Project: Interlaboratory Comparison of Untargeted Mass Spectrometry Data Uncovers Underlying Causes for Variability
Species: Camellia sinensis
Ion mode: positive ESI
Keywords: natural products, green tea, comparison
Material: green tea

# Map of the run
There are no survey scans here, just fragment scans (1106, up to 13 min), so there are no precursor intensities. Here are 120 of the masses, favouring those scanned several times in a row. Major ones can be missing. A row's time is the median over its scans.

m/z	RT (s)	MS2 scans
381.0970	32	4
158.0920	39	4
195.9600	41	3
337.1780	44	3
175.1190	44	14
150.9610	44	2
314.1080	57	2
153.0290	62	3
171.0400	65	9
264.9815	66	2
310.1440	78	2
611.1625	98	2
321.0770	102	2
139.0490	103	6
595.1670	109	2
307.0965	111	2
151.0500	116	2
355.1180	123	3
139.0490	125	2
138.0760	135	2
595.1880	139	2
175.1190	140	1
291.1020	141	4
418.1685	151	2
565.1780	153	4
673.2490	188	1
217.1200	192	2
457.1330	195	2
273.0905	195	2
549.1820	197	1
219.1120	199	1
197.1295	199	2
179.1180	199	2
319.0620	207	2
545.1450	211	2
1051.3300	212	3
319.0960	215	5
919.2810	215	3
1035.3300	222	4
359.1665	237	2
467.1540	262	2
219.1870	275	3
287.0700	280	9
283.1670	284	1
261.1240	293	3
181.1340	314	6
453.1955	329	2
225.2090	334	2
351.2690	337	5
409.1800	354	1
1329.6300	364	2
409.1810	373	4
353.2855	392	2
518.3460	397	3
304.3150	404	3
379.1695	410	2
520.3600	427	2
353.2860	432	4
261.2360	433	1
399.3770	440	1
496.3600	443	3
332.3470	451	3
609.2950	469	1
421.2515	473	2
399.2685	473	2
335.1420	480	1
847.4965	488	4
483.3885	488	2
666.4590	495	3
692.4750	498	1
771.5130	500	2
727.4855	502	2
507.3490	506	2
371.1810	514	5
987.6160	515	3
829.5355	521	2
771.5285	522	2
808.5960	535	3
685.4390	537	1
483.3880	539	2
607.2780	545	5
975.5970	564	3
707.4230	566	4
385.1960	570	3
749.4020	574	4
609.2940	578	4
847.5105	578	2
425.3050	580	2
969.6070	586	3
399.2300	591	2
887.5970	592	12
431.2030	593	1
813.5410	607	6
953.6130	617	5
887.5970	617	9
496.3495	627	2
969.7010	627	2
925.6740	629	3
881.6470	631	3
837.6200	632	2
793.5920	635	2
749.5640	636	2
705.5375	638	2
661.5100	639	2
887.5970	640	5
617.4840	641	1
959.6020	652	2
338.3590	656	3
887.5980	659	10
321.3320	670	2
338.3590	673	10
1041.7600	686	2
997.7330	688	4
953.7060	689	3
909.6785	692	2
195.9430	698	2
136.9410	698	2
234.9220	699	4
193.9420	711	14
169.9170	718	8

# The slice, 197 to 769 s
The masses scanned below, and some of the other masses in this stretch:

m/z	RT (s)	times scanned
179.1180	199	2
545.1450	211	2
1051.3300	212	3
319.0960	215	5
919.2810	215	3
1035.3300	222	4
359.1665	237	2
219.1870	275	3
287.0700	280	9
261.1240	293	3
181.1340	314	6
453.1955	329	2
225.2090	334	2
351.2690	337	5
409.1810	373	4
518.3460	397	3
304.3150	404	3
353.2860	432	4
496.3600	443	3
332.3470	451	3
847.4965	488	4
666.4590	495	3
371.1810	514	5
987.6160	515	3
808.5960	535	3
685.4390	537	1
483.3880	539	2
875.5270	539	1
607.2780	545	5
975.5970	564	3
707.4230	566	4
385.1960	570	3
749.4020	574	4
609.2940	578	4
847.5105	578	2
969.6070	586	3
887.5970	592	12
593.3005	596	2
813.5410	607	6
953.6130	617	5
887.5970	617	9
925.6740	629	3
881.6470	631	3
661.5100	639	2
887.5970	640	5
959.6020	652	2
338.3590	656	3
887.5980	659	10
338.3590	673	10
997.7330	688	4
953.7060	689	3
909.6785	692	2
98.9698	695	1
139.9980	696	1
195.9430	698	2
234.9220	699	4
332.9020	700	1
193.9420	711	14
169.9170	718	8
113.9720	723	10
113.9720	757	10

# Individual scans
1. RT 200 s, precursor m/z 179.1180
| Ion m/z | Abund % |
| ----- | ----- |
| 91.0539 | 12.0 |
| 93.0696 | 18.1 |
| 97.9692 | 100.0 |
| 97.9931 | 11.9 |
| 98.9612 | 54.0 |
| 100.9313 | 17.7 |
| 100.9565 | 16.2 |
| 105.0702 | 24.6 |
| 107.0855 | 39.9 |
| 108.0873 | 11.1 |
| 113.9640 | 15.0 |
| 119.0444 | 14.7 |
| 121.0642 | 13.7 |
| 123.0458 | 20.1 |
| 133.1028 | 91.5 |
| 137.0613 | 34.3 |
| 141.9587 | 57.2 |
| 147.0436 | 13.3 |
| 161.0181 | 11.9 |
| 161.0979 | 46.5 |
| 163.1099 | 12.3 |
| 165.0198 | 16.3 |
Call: Tentative composition C10H15N2O+.

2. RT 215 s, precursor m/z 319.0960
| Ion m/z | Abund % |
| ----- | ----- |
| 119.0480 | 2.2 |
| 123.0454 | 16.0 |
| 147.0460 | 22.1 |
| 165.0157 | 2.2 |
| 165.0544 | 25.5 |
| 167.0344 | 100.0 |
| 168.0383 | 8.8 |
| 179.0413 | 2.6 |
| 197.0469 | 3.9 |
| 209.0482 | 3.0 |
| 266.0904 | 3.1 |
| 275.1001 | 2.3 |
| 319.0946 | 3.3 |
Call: Tentative composition C20H15O4+. This scan alone may not settle the call. Estimated probability 0.80.
Peaks: 123.0454 C7H7O2+ (C13H8O2 lost); 165.0544 C9H9O3+ (C11H6O lost); 167.0344 C8H7O4+ (C12H8 lost); 319.0946 C20H15O4+ (precursor)

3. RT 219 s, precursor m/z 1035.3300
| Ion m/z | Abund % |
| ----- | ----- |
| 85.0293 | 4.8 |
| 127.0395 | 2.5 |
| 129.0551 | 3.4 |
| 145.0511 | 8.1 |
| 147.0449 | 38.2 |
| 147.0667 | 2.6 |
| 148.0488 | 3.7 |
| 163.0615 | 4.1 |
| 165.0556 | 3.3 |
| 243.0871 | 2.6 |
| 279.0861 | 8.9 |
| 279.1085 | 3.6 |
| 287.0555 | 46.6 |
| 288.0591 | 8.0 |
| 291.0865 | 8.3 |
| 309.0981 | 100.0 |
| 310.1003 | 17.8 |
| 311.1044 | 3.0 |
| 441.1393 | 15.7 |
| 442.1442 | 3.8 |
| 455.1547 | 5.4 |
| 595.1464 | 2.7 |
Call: Tentative composition C48H59O25+. Estimated probability 0.65.
Peaks: 85.0293 C4H5O2+; 145.0511 C6H9O4+; 147.0449 C9H7O2+; 163.0615 C6H11O5+; 279.0861 C14H15O6+; 287.0555 C15H11O6+; 291.0865 C15H15O6+; 309.0981 C15H17O7+; 441.1393 C20H25O11+; 455.1547 C21H27O11+

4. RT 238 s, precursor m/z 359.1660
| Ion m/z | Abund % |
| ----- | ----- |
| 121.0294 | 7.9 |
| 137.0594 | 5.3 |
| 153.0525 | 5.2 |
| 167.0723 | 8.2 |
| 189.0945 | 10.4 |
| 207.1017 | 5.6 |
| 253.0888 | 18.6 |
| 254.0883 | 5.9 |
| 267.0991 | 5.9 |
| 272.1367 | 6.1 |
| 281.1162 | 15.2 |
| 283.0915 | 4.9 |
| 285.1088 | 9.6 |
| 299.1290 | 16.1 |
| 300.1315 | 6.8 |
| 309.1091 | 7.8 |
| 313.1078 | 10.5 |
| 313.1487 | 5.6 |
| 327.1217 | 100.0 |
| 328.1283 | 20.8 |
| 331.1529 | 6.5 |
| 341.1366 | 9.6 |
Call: Reads as metal adduct ion. Estimated probability 0.54.

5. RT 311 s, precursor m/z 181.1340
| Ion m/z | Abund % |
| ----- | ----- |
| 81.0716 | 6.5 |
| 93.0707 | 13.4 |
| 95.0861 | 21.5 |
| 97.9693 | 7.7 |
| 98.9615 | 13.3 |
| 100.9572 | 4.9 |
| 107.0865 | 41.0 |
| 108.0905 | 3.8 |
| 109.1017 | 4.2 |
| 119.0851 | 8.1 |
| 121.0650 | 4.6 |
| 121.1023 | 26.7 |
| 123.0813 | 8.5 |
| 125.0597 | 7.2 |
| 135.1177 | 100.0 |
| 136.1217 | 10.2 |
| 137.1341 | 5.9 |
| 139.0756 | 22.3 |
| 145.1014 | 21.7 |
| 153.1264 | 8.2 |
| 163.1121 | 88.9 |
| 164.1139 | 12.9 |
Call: Tentative composition C10H17N2O+. Another ion of the same compound would help confirm this.

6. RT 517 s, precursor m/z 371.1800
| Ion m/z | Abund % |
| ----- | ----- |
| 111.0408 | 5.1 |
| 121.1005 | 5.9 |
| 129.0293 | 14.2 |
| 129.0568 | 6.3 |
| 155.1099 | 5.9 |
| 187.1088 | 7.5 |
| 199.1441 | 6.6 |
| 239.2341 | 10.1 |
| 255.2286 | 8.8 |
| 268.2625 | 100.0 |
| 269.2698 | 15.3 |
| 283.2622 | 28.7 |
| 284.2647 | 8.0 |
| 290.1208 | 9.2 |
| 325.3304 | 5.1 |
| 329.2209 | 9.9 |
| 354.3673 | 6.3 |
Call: Reads as siloxane background ion. This scan alone may not settle the call. Estimated probability 0.93.

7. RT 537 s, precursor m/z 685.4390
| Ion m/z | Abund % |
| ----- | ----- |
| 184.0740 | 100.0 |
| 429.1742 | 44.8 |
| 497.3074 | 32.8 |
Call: Reads as siloxane background ion. This scan alone may not settle the call. Estimated probability 0.93.

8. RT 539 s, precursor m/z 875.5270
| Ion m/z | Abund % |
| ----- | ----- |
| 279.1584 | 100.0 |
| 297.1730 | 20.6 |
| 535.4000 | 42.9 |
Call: Tentative composition C43H81NaO14P+. Another ion of the same compound would help confirm this. Estimated probability 0.66.

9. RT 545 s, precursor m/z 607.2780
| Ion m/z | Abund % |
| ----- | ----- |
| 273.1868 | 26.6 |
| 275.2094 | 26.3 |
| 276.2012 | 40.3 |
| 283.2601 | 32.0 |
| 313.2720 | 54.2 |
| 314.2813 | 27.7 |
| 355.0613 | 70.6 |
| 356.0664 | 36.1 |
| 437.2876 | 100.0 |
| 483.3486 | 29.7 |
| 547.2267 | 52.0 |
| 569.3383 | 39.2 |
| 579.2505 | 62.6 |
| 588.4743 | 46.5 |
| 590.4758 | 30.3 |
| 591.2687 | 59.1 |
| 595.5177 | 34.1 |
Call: Reads as siloxane background ion. This scan alone may not settle the call. Estimated probability 0.93.

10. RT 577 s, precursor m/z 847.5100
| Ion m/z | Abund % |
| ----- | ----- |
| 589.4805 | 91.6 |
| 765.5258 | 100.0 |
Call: Reads as siloxane background ion. This scan alone may not settle the call. Estimated probability 0.93.

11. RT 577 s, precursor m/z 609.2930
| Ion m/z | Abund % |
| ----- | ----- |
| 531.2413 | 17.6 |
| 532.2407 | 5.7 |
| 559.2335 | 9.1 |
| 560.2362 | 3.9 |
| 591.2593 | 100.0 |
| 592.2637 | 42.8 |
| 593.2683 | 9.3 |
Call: Reads as siloxane background ion. This scan alone may not settle the call. Estimated probability 0.86.

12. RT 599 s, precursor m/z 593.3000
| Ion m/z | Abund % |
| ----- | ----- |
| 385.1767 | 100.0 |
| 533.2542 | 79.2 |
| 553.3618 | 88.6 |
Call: Reads as siloxane background ion. This scan alone may not settle the call. Estimated probability 0.93.

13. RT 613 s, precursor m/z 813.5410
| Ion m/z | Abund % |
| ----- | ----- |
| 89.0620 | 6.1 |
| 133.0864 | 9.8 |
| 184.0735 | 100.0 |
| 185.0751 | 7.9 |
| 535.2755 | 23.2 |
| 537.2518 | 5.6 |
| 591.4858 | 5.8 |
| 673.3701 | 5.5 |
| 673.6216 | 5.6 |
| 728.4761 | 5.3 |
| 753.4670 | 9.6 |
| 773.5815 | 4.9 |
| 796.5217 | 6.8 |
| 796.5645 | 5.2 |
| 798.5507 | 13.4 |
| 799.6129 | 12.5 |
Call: Reads as siloxane background ion. This scan alone may not settle the call. Estimated probability 0.93.

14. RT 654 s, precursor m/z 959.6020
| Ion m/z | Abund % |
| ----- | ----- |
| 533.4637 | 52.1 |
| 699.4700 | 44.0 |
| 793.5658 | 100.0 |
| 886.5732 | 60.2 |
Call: Reads as siloxane background ion. This scan alone may not settle the call. Estimated probability 0.93.

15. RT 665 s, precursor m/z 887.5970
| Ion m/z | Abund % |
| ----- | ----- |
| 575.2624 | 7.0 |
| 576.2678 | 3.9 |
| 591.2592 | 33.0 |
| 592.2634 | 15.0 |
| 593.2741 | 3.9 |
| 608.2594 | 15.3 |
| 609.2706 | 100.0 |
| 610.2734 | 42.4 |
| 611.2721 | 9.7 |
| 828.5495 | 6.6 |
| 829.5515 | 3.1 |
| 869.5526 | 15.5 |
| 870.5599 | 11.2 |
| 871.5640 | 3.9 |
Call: Reads as siloxane background ion. This scan alone may not settle the call. Estimated probability 0.93.

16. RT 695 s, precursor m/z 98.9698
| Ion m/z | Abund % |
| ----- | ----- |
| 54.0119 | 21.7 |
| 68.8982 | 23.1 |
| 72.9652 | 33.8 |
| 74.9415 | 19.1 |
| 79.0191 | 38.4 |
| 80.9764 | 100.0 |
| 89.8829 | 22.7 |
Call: Reads as inorganic or metal-containing ion. Estimated probability 0.65.

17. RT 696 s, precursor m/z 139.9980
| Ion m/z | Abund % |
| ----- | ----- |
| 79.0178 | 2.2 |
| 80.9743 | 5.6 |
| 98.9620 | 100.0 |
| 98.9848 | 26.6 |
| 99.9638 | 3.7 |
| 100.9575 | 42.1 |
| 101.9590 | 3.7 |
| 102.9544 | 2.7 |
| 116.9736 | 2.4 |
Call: Reads as inorganic or metal-containing ion. Estimated probability 0.80.

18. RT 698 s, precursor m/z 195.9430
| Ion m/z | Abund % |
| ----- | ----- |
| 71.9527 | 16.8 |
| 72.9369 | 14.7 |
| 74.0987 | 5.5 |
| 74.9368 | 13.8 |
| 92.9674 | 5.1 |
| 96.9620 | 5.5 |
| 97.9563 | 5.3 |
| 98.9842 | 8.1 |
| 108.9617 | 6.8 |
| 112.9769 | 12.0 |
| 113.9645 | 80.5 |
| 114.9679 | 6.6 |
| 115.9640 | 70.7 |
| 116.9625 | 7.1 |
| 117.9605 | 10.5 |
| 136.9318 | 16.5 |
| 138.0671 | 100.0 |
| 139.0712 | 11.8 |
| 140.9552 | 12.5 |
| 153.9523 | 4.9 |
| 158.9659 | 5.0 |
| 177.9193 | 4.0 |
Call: Reads as inorganic or metal-containing ion. Estimated probability 0.80.

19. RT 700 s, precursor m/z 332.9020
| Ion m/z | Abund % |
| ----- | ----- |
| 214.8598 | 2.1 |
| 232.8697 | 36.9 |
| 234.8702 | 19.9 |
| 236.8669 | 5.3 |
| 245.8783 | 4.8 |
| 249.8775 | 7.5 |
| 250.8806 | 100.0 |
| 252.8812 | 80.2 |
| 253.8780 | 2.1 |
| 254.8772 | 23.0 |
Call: Reads as inorganic or metal-containing ion. Estimated probability 0.80.

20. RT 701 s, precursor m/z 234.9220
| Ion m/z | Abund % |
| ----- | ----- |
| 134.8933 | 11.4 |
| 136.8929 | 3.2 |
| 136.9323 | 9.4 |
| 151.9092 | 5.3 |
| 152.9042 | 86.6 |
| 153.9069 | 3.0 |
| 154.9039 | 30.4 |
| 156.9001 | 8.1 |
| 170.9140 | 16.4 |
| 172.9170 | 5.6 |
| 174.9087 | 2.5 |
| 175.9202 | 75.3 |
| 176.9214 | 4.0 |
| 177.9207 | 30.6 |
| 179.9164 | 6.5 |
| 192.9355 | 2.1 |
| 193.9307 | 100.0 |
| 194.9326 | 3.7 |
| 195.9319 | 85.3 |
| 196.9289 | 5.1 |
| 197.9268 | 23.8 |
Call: Reads as inorganic or metal-containing ion. Estimated probability 0.80.

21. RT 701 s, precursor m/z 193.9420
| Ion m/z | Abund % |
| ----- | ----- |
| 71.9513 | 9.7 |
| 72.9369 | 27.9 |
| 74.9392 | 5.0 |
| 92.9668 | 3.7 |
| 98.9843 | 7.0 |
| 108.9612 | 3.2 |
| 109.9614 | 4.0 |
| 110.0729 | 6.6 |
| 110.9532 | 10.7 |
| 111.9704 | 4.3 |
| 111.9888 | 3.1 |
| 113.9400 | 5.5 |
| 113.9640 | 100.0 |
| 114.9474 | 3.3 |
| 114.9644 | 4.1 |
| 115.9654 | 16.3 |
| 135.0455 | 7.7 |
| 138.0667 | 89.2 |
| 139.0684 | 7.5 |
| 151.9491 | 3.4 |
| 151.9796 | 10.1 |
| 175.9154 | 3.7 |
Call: Reads as inorganic or metal-containing ion. Estimated probability 0.80.

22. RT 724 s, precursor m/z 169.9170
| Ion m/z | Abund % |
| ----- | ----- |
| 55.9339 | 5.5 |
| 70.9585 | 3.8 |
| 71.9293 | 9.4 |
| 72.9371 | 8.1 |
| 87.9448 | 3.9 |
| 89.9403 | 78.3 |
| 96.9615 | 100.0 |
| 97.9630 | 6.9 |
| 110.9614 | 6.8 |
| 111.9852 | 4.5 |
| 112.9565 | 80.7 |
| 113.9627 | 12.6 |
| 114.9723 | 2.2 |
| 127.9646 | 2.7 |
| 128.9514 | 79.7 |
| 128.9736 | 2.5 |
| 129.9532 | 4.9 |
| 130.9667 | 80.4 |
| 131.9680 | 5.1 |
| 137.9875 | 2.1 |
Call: Reads as inorganic or metal-containing ion. Estimated probability 0.80.

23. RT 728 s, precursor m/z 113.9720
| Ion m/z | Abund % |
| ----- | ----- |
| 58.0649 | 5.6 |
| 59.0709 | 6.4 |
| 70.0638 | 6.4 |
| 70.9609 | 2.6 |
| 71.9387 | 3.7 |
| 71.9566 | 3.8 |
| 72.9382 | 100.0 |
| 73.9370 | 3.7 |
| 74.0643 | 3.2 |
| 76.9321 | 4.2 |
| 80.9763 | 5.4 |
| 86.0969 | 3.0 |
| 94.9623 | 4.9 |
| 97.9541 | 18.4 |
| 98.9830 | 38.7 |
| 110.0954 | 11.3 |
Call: Reads as inorganic or metal-containing ion. Estimated probability 0.80.

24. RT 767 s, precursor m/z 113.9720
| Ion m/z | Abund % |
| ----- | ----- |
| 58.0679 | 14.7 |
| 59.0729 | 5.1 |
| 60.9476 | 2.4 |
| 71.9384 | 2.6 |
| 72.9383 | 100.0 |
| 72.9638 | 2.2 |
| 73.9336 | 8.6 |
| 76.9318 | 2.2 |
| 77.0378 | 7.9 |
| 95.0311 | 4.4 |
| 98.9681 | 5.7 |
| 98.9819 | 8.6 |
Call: Reads as inorganic or metal-containing ion. Estimated probability 0.80.

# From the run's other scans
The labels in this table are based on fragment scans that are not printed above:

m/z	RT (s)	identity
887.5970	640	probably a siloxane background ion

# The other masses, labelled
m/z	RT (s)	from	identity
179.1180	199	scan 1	tentatively C10H15N2O+
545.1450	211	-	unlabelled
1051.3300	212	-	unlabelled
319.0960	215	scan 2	tentatively C20H15O4+
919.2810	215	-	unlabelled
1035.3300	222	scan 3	tentatively C48H59O25+
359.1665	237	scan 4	probably a metal adduct ion
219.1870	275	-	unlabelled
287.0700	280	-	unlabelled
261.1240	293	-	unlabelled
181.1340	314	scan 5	tentatively C10H17N2O+
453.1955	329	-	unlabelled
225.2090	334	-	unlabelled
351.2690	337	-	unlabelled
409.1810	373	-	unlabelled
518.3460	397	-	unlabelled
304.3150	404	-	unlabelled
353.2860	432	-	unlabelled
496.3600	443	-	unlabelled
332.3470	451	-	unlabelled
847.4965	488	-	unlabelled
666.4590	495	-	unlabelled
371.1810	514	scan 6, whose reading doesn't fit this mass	unlabelled
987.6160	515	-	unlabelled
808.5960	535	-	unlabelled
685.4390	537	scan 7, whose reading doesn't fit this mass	unlabelled
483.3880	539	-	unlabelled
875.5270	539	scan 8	tentatively C43H81NaO14P+
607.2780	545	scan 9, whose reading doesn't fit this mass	unlabelled
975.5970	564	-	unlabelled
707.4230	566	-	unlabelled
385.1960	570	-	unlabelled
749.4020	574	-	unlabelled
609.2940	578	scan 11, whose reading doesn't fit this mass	unlabelled
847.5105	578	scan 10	probably a siloxane background ion
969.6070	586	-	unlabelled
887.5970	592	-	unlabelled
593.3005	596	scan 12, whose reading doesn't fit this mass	unlabelled
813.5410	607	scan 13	probably a siloxane background ion
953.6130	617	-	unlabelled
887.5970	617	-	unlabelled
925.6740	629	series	probably an ethoxylated polymer, in a series 44.026 Da apart in neutral mass
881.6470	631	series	probably an ethoxylated polymer, in a series 44.026 Da apart in neutral mass
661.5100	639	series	probably an ethoxylated polymer, in a series 44.026 Da apart in neutral mass
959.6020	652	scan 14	probably a siloxane background ion
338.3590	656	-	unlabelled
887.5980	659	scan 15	probably a siloxane background ion
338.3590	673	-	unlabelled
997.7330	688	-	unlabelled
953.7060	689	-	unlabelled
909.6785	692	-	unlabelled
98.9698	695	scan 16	probably an inorganic or metal-containing ion
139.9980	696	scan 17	probably an inorganic or metal-containing ion
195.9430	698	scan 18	probably an inorganic or metal-containing ion
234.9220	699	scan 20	probably an inorganic or metal-containing ion
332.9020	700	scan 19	probably an inorganic or metal-containing ion
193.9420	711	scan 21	probably an inorganic or metal-containing ion
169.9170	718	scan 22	probably an inorganic or metal-containing ion
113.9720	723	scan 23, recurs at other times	probably an inorganic or metal-containing ion (perhaps background, or a peak's tail)
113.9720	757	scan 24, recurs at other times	probably an inorganic or metal-containing ion (perhaps background, or a peak's tail)